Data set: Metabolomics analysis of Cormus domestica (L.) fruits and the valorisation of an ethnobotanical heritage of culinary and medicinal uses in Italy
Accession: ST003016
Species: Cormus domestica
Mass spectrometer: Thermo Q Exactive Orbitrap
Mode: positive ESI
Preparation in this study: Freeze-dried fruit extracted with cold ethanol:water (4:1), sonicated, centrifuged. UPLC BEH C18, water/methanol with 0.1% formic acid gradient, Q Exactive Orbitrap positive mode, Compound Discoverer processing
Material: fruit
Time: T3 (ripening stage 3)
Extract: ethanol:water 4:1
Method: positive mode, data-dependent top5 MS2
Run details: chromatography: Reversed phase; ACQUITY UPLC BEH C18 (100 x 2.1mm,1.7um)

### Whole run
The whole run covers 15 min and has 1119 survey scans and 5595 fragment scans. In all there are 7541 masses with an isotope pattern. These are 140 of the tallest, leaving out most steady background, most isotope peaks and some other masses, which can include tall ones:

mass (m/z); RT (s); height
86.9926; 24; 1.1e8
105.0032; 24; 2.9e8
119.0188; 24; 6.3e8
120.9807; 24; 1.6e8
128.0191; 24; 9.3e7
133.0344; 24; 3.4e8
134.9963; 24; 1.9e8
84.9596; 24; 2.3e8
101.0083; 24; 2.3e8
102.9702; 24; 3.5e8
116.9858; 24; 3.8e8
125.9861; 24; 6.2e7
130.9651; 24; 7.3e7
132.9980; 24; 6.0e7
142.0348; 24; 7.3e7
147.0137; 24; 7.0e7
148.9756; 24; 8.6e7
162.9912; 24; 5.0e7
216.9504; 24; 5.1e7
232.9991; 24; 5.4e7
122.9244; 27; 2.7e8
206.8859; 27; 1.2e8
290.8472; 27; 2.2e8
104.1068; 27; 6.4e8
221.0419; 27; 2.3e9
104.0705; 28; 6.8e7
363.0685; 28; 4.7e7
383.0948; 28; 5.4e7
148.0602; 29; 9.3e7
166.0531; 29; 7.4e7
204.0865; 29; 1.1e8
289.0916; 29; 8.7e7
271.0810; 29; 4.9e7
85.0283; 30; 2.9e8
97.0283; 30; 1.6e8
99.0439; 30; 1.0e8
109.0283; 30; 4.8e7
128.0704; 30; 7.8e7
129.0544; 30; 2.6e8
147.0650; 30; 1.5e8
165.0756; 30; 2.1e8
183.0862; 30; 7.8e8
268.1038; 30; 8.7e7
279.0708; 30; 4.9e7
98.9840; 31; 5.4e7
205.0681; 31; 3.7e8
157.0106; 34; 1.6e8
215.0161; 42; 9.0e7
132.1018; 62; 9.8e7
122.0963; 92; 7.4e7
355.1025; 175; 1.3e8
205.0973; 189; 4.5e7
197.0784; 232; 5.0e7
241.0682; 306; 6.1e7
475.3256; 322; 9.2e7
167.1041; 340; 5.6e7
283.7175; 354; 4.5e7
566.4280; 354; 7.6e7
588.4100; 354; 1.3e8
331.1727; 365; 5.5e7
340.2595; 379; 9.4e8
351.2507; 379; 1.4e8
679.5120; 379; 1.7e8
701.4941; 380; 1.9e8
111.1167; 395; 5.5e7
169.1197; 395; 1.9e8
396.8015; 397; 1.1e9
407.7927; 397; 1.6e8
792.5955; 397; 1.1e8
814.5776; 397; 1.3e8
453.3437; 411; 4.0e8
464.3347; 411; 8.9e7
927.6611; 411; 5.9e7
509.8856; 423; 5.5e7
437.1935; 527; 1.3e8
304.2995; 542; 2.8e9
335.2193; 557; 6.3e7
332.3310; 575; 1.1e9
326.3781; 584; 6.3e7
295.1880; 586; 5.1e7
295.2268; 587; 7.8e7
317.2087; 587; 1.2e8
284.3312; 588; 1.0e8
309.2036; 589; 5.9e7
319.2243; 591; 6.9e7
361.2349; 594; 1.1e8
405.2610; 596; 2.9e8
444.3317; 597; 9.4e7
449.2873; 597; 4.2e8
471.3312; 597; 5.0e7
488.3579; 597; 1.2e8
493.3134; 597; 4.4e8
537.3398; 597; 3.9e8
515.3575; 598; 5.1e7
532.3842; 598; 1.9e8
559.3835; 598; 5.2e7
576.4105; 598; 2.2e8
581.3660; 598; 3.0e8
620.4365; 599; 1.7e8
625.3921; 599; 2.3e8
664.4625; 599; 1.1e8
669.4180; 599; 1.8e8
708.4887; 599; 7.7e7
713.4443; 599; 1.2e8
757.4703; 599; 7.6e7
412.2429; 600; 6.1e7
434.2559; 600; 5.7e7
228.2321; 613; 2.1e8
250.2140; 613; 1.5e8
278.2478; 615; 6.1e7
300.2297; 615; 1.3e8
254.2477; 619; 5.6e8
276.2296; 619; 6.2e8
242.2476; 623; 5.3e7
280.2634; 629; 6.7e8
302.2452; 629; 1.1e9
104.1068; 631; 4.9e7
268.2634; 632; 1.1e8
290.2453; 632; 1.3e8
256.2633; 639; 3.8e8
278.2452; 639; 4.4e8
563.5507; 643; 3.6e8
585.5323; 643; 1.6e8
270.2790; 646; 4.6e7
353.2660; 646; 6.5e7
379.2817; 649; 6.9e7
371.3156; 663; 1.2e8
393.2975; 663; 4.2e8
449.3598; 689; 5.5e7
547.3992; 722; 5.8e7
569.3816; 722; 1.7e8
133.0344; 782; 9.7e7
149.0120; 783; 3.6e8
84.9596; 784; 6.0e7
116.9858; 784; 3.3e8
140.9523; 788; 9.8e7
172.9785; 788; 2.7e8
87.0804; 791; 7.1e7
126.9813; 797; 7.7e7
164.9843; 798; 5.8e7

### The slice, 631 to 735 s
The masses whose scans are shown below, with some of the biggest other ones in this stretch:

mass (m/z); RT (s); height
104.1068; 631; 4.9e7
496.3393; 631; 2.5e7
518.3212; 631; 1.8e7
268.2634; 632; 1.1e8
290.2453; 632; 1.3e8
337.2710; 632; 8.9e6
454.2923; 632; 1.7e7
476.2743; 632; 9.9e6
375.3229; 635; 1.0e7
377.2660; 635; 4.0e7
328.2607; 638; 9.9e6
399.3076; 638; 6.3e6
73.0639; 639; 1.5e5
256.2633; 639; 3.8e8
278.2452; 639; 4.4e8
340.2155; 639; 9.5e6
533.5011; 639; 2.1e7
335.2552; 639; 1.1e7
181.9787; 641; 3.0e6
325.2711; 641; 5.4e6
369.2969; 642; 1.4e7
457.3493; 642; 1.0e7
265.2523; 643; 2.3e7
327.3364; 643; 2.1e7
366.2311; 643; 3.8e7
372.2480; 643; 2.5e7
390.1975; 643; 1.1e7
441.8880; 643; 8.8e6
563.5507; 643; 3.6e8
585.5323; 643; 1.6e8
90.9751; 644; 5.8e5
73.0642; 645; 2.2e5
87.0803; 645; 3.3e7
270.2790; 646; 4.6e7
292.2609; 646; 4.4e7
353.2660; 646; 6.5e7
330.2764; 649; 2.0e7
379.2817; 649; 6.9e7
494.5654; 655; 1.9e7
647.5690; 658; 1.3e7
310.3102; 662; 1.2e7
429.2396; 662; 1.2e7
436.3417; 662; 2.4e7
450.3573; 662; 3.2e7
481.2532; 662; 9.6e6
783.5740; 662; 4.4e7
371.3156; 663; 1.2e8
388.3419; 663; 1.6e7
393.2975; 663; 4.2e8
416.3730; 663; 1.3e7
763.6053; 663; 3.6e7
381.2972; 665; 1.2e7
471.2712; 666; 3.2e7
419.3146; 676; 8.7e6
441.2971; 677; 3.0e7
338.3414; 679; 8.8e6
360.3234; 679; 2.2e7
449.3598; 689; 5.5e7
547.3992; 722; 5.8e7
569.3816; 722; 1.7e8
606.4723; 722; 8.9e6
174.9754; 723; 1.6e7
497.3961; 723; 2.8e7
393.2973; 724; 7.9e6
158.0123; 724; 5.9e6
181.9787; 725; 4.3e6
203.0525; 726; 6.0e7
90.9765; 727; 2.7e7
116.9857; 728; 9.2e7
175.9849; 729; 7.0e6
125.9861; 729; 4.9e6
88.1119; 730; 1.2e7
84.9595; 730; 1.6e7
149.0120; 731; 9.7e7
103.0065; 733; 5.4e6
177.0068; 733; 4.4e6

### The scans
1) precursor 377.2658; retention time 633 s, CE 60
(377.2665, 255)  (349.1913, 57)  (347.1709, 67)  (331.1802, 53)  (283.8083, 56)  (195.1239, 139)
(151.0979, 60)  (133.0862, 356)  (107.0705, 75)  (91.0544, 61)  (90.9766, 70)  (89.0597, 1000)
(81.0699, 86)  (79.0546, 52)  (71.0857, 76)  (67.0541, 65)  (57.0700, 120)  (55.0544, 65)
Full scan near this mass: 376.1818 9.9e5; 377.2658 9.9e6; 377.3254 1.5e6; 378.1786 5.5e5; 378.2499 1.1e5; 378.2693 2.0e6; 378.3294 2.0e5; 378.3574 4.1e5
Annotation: Low-mass fragments fit 151.0979 C7H11N4+, 133.0862 C6H13O3+, 107.0705 C4H11O3+, 91.0544 C7H7+, 89.0597 C4H9O2+, 81.0699 C6H9+, 79.0546 C6H7+, 71.0857 C5H11+, 67.0541 C5H7+, 57.0700 C4H9+, 55.0544 C4H7+. No confident formula. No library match.

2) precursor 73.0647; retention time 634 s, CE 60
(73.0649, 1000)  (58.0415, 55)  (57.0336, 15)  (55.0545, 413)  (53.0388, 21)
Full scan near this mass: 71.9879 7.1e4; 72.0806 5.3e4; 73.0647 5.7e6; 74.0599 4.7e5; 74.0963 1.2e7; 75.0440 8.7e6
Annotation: Likely formula C4H8O ([M+H]+, ion C4H9O+). Class: Organooxygen compounds.
Peak assignments:
55.0545: C4H7+
73.0649: C4H9O+ (precursor)
Candidates for C4H8O [M+H]+, with the chance of each:
Butanone, CCC(C)=O 0.33
2-methylpropanal, CC(C)C=O 0.11
none of these 0.56

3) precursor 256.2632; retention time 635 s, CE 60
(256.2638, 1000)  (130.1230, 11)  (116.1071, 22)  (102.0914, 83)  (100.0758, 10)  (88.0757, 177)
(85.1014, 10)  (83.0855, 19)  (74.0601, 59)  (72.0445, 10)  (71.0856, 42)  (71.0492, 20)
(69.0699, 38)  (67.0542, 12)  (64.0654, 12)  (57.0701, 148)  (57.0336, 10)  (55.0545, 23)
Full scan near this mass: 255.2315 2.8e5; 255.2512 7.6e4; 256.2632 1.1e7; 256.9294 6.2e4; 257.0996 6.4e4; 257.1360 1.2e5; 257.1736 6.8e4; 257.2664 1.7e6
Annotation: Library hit: Palmitamide; C16H33NO; [M+H]+; CCCCCCCCCCCCCCCC(N)=O. In shorthand, FA 16:0 amide. Branching and double-bond position are not determined by this spectrum.
Peak assignments:
55.0545: C4H7+
57.0701: C4H9+
67.0542: C5H7+
69.0699: C5H9+
71.0492: C4H7O+
71.0856: C5H11+
74.0601: C3H8NO+
83.0855: C6H11+
85.1014: C6H13+
88.0757: C4H10NO+
100.0758: C5H10NO+
102.0914: C5H12NO+
116.1071: C6H14NO+
130.1230: C7H16NO+
256.2638: C16H34NO+ (precursor)

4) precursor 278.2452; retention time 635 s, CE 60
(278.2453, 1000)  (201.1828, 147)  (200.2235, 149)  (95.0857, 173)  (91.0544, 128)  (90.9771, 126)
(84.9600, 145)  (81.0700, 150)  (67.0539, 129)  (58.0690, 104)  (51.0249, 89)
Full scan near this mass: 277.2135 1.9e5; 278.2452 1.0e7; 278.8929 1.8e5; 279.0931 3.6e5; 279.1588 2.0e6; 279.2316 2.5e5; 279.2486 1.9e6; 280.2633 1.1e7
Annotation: Comes out with scan 3, and together they fit one molecule, C16H33NO, as [M+H]+ there and [M+Na]+ here. The ion is then C16H33NNaO+.

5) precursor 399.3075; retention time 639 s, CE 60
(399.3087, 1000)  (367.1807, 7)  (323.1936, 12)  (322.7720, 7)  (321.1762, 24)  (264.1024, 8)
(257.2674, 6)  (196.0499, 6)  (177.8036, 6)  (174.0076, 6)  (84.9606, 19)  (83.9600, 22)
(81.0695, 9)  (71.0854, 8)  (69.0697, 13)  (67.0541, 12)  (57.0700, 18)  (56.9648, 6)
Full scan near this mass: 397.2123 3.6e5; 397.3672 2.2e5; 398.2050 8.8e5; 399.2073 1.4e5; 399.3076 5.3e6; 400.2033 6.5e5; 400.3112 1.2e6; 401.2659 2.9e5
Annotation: Low-mass fragments fit 81.0695 C6H9+, 71.0854 C5H11+, 69.0697 C5H9+, 67.0541 C5H7+, 57.0700 C4H9+. No confident formula. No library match.

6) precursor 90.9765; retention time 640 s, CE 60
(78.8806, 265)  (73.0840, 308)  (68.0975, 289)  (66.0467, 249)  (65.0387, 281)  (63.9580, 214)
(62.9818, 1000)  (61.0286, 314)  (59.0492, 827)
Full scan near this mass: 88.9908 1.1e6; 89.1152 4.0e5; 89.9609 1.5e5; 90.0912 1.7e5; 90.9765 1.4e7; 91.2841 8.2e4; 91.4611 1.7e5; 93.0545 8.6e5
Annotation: Precursor loses CO to 62.9818. No confident formula. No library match.

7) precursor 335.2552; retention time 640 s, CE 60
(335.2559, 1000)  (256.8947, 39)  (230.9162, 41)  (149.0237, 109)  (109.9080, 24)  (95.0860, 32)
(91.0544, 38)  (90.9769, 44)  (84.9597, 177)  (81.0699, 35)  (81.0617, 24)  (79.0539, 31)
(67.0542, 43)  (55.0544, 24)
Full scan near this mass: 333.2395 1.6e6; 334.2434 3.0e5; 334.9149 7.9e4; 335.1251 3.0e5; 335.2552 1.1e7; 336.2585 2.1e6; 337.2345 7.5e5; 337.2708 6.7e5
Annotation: Low-mass fragments fit 95.0860 C7H11+, 91.0544 C7H7+, 81.0699 C6H9+, 79.0539 C6H7+, 67.0542 C5H7+, 55.0544 C4H7+. No confident formula. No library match.

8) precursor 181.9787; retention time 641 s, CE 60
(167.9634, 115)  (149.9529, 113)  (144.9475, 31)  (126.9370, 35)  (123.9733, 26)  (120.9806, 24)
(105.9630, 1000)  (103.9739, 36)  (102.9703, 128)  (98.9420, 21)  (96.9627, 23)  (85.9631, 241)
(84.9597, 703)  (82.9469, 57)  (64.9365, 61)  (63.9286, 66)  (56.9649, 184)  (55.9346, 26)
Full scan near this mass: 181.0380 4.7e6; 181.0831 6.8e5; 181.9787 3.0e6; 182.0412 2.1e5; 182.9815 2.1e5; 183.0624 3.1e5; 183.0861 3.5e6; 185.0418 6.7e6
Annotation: Reads as inorganic or metal-containing ion.

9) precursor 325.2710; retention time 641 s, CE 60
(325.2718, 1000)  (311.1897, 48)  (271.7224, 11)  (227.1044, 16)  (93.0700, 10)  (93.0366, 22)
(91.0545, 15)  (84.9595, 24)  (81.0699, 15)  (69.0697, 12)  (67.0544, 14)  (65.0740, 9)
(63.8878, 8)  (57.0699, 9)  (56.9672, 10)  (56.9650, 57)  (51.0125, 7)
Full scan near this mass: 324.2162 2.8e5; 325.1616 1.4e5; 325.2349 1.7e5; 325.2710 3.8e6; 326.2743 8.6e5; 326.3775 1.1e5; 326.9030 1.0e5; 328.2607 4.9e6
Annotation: Low-mass fragments fit 93.0700 C7H9+, 91.0545 C7H7+, 81.0699 C6H9+, 69.0697 C5H9+, 67.0544 C5H7+, 57.0699 C4H9+. No confident formula. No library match.

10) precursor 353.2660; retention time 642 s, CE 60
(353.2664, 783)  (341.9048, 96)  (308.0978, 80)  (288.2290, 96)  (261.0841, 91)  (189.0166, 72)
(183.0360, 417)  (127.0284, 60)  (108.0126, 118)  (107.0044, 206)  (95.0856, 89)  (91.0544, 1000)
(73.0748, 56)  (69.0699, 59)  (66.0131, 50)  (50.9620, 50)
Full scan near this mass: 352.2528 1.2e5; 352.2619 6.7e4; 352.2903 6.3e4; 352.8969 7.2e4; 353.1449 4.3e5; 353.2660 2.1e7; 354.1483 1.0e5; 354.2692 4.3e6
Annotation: Low-mass fragments fit 95.0856 C7H11+, 91.0544 C7H7+, 69.0699 C5H9+. No confident formula. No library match.

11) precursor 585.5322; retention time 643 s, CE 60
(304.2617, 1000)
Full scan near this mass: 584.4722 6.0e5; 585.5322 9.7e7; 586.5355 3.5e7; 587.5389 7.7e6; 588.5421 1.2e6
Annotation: Composition C36H70N2NaO2+; not identified further.
Peak assignments:
304.2617: C18H35NNaO+

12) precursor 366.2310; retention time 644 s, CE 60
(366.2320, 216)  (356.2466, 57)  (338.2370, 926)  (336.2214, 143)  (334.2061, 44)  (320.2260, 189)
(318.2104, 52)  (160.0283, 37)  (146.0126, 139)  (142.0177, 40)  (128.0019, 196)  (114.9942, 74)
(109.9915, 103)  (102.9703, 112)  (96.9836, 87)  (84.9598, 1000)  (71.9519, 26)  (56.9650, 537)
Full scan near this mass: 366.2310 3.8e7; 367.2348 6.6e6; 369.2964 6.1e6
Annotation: Precursor loses CO to 338.2370, CH2O to 336.2214, CH2O2 to 320.2260. No confident formula. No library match.

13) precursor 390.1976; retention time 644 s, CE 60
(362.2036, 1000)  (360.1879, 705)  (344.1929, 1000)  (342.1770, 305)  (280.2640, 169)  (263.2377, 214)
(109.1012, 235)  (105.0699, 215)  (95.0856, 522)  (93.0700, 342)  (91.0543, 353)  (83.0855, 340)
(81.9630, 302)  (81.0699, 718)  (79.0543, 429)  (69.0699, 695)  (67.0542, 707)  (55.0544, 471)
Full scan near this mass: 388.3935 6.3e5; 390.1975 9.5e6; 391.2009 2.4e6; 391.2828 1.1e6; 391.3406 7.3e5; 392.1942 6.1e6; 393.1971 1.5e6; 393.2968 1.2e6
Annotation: Precursor loses CO to 362.2036, CH2O to 360.1879, CH2O2 to 344.1929. Low-mass fragments fit 109.1012 C8H13+, 105.0699 C8H9+, 95.0856 C7H11+, 93.0700 C7H9+, 91.0543 C7H7+, 83.0855 C6H11+, 81.0699 C6H9+, 79.0543 C6H7+, 69.0699 C5H9+, 67.0542 C5H7+, 55.0544 C4H7+. No confident formula. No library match.

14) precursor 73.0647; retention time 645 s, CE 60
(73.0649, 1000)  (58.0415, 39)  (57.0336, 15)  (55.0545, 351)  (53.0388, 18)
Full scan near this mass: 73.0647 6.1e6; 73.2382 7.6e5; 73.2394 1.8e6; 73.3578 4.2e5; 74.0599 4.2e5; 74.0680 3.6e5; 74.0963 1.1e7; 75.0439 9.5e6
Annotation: Likely formula C4H8O ([M+H]+, ion C4H9O+). Class: Organooxygen compounds.
Peak assignments:
55.0545: C4H7+
57.0336: C3H5O+
73.0649: C4H9O+ (precursor)
Candidates for C4H8O [M+H]+, with the chance of each:
Butanone, CCC(C)=O 0.33
2-methylpropanal, CC(C)C=O 0.11
none of these 0.56

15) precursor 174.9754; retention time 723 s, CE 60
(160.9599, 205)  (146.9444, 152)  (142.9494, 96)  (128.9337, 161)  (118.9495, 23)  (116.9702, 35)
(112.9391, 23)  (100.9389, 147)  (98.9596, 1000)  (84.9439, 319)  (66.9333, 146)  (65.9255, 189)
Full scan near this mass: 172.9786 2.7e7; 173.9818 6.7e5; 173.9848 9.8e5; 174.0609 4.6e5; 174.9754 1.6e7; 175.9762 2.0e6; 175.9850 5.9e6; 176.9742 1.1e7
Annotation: Reads as inorganic or metal-containing ion.

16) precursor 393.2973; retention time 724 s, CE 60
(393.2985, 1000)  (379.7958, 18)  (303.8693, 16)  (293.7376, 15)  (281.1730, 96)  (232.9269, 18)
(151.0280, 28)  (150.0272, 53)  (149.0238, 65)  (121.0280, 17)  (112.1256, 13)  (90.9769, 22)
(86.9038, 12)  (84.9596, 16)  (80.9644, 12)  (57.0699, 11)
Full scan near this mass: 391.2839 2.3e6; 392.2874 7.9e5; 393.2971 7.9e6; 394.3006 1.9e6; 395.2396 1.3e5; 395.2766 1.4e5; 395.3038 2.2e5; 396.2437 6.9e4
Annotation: Tentative composition C22H42NaO4+. This spectrum alone may not be enough to confirm it.

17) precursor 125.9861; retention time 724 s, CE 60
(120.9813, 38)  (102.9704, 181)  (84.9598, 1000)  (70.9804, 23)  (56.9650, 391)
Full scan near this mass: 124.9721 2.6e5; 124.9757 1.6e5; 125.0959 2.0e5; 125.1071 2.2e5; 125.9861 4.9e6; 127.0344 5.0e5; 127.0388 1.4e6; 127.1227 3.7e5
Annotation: Likely calcium adduct ion: CaC3H4NO2+.

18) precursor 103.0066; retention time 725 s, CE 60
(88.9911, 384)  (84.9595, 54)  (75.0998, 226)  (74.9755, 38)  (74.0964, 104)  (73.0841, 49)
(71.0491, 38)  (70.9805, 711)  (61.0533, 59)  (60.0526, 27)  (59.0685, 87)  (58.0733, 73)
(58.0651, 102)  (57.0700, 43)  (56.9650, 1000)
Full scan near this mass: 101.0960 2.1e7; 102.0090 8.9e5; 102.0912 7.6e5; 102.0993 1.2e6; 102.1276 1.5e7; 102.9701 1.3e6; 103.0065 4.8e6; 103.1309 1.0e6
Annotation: Likely calcium adduct ion: CaC2H7O2+.

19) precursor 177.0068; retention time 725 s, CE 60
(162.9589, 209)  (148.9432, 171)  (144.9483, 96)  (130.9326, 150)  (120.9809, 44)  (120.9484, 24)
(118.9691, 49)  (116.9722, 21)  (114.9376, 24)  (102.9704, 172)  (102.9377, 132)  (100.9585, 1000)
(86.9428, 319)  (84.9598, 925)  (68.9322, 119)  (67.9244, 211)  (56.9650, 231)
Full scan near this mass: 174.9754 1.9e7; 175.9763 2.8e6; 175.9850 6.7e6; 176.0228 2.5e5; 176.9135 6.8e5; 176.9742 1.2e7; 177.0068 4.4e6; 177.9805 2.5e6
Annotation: Reads as inorganic or metal-containing ion. The spectrum may be mixed.

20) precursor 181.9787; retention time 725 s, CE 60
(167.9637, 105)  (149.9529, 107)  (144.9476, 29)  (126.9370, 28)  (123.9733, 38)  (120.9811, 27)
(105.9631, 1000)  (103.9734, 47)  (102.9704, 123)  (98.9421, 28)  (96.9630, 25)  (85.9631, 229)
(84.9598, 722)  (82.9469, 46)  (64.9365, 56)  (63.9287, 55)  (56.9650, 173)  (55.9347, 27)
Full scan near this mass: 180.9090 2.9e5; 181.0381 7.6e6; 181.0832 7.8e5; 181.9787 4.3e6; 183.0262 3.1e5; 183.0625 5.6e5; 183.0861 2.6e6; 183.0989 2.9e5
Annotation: Reads as inorganic or metal-containing ion.

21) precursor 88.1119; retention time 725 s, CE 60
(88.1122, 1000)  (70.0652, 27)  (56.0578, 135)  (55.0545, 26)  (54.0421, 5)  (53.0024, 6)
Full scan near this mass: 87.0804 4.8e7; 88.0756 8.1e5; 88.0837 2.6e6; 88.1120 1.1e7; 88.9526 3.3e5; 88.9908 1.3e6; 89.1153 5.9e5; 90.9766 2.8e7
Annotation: Tentative composition C5H14N+.

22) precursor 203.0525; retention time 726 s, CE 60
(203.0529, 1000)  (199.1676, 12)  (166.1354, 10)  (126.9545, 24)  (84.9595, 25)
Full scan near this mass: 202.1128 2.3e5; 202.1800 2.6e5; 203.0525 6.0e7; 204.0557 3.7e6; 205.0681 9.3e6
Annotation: Reads as inorganic or metal-containing ion. A better scan would help confirm this.

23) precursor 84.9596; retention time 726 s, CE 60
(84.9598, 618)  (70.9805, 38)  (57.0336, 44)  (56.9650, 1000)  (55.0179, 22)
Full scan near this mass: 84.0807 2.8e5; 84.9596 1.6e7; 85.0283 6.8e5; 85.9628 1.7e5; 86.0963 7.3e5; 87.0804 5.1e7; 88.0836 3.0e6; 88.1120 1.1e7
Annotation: Reads as inorganic or metal-containing ion.

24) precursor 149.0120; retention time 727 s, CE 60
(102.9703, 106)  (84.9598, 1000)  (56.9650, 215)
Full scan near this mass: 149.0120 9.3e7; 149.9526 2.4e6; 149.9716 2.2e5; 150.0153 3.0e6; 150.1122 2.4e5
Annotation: Likely calcium adduct ion: CaC3H9O4+.

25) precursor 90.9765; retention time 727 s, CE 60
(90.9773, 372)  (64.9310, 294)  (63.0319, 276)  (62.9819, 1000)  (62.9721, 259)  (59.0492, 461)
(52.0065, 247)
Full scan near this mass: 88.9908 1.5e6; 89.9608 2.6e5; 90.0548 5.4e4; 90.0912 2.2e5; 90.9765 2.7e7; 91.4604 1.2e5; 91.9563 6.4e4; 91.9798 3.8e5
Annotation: Reads as salt cluster ion. A better scan would help confirm this.

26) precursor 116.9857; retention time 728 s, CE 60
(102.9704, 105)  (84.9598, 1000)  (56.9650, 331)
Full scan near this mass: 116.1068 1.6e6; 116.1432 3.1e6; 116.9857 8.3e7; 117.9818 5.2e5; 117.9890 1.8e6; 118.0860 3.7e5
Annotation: Reads as inorganic or metal-containing ion.

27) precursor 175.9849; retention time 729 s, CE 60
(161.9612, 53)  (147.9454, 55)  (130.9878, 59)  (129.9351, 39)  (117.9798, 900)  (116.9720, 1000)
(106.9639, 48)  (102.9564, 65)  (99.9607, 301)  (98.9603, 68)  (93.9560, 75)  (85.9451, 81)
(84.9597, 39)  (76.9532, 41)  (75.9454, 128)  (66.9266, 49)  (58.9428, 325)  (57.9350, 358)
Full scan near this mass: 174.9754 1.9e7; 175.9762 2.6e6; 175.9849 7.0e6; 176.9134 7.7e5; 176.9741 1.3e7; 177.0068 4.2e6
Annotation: Reads as inorganic or metal-containing ion.

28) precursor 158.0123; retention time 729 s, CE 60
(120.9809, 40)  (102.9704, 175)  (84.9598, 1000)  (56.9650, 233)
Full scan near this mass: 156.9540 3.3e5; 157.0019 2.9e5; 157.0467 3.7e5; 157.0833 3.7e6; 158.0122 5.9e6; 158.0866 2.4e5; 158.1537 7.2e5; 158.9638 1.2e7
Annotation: Likely calcium adduct ion: CaC4H8NO3+.

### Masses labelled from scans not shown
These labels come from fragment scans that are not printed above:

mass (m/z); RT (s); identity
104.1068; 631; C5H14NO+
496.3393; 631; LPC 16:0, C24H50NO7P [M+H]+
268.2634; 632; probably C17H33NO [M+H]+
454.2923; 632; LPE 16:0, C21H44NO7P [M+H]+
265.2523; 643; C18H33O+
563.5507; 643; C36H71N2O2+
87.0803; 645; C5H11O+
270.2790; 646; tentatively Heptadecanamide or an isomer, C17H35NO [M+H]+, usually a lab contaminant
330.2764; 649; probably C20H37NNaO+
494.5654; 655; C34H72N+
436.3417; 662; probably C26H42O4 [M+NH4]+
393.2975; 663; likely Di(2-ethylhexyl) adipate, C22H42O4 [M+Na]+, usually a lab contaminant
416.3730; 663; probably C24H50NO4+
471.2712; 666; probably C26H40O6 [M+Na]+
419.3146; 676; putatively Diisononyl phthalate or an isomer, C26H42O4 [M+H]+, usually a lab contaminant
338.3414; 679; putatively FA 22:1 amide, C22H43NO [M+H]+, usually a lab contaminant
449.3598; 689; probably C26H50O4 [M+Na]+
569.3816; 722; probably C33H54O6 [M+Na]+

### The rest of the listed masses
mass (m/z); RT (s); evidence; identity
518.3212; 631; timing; probably [M+Na]+ of the molecule that gives 496.3393 (LPC 16:0)
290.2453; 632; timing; probably [M+Na]+ of the molecule that gives 268.2634 (C17H33NO)
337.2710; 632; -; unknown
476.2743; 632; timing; probably [M+Na]+ of the molecule that gives 454.2923 (LPE 16:0)
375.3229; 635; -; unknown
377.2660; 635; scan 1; unknown
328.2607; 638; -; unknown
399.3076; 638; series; likely an ethoxylated polymer, in a series with steps of C2H4O
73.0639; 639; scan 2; probably C4H8O [M+H]+
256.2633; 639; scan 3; putatively Palmitamide or an isomer, C16H33NO [M+H]+, usually a lab contaminant
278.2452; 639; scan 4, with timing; probably [M+Na]+ of the molecule that gives 256.2633 (putatively Palmitamide or an isomer), usually a lab contaminant
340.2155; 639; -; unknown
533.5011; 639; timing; probably [2M+Na]+ of the molecule that gives 256.2633 (putatively Palmitamide or an isomer), usually a lab contaminant
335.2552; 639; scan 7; unknown
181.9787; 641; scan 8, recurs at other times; probably an inorganic or metal-containing ion (perhaps background, or a peak's tail)
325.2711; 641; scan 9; unknown
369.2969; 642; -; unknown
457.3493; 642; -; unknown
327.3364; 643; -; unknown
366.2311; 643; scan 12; unknown
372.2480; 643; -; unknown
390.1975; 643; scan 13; unknown
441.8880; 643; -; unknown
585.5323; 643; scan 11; C36H70N2NaO2+
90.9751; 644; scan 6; unknown
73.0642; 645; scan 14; probably C4H8O [M+H]+
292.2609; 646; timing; probably [M+Na]+ of the molecule that gives 270.2790 (tentatively Heptadecanamide or an isomer), usually a lab contaminant
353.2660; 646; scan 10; unknown
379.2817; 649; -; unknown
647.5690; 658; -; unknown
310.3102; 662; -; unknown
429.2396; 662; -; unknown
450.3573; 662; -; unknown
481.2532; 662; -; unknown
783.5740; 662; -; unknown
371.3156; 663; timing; probably [M+H]+ of the molecule that gives 393.2975 (likely Di(2-ethylhexyl) adipate), usually a lab contaminant
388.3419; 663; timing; probably [M+NH4]+ of the molecule that gives 393.2975 (likely Di(2-ethylhexyl) adipate), usually a lab contaminant
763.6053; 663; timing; probably [2M+Na]+ of the molecule that gives 393.2975 (likely Di(2-ethylhexyl) adipate), usually a lab contaminant
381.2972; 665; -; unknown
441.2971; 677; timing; probably [M+Na]+ of the molecule that gives 419.3146 (putatively Diisononyl phthalate or an isomer), usually a lab contaminant
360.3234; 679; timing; probably [M+Na]+ of the molecule that gives 338.3414 (putatively FA 22:1 amide), usually a lab contaminant
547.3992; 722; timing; probably [M+H]+ of the molecule that gives 569.3816 (C33H54O6)
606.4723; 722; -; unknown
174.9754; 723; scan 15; probably an inorganic or metal-containing ion
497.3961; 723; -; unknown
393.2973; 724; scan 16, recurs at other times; tentatively C22H42NaO4+ (perhaps background, or a peak's tail)
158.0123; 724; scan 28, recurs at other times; probably a calcium adduct ion (perhaps background, or a peak's tail)
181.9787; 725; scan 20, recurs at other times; probably an inorganic or metal-containing ion (perhaps background, or a peak's tail)
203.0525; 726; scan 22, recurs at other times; probably an inorganic or metal-containing ion (perhaps background, or a peak's tail)
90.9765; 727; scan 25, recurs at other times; probably a salt cluster ion (perhaps background, or a peak's tail)
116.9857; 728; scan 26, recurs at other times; probably an inorganic or metal-containing ion (perhaps background, or a peak's tail)
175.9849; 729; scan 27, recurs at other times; probably an inorganic or metal-containing ion (perhaps background, or a peak's tail)
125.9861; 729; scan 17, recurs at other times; probably a calcium adduct ion (perhaps background, or a peak's tail)
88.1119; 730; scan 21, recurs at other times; tentatively C5H14N+ (perhaps background, or a peak's tail)
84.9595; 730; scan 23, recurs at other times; probably an inorganic or metal-containing ion (perhaps background, or a peak's tail)
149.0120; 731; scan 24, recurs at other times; probably a calcium adduct ion (perhaps background, or a peak's tail)
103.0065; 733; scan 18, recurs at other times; probably a calcium adduct ion (perhaps background, or a peak's tail)
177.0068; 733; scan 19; probably an inorganic or metal-containing ion

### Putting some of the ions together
- At 631 s, 2 masses probably come from one molecule, LPC 16:0 (C24H50NO7P): 496.3393 [M+H]+ and 518.3212 [M+Na]+.
- At 632 s, 2 masses probably come from one molecule, LPE 16:0 (C21H44NO7P): 454.2923 [M+H]+ and 476.2743 [M+Na]+.
- At 632 s, 2 masses probably come from one molecule, C17H33NO: 268.2634 [M+H]+ and 290.2453 [M+Na]+.
- At 639 s, 3 masses probably come from one molecule, putatively Palmitamide or an isomer (C16H33NO), usually a lab contaminant: 256.2633 [M+H]+, 278.2452 [M+Na]+ and 533.5011 [2M+Na]+.
- At 646 s, 2 masses probably come from one molecule, tentatively Heptadecanamide or an isomer (C17H35NO), usually a lab contaminant: 270.2790 [M+H]+ and 292.2609 [M+Na]+.
- At 663 s, 4 masses probably come from one molecule, likely Di(2-ethylhexyl) adipate (C22H42O4), usually a lab contaminant: 393.2975 [M+Na]+, 371.3156 [M+H]+, 388.3419 [M+NH4]+ and 763.6053 [2M+Na]+.
- At 676 s, 2 masses probably come from one molecule, putatively Diisononyl phthalate or an isomer (C26H42O4), usually a lab contaminant: 419.3146 [M+H]+ and 441.2971 [M+Na]+.
- At 679 s, 2 masses probably come from one molecule, putatively FA 22:1 amide (C22H43NO), usually a lab contaminant: 338.3414 [M+H]+ and 360.3234 [M+Na]+.
- At 722 s, 2 masses probably come from one molecule, C33H54O6: 569.3816 [M+Na]+ and 547.3992 [M+H]+.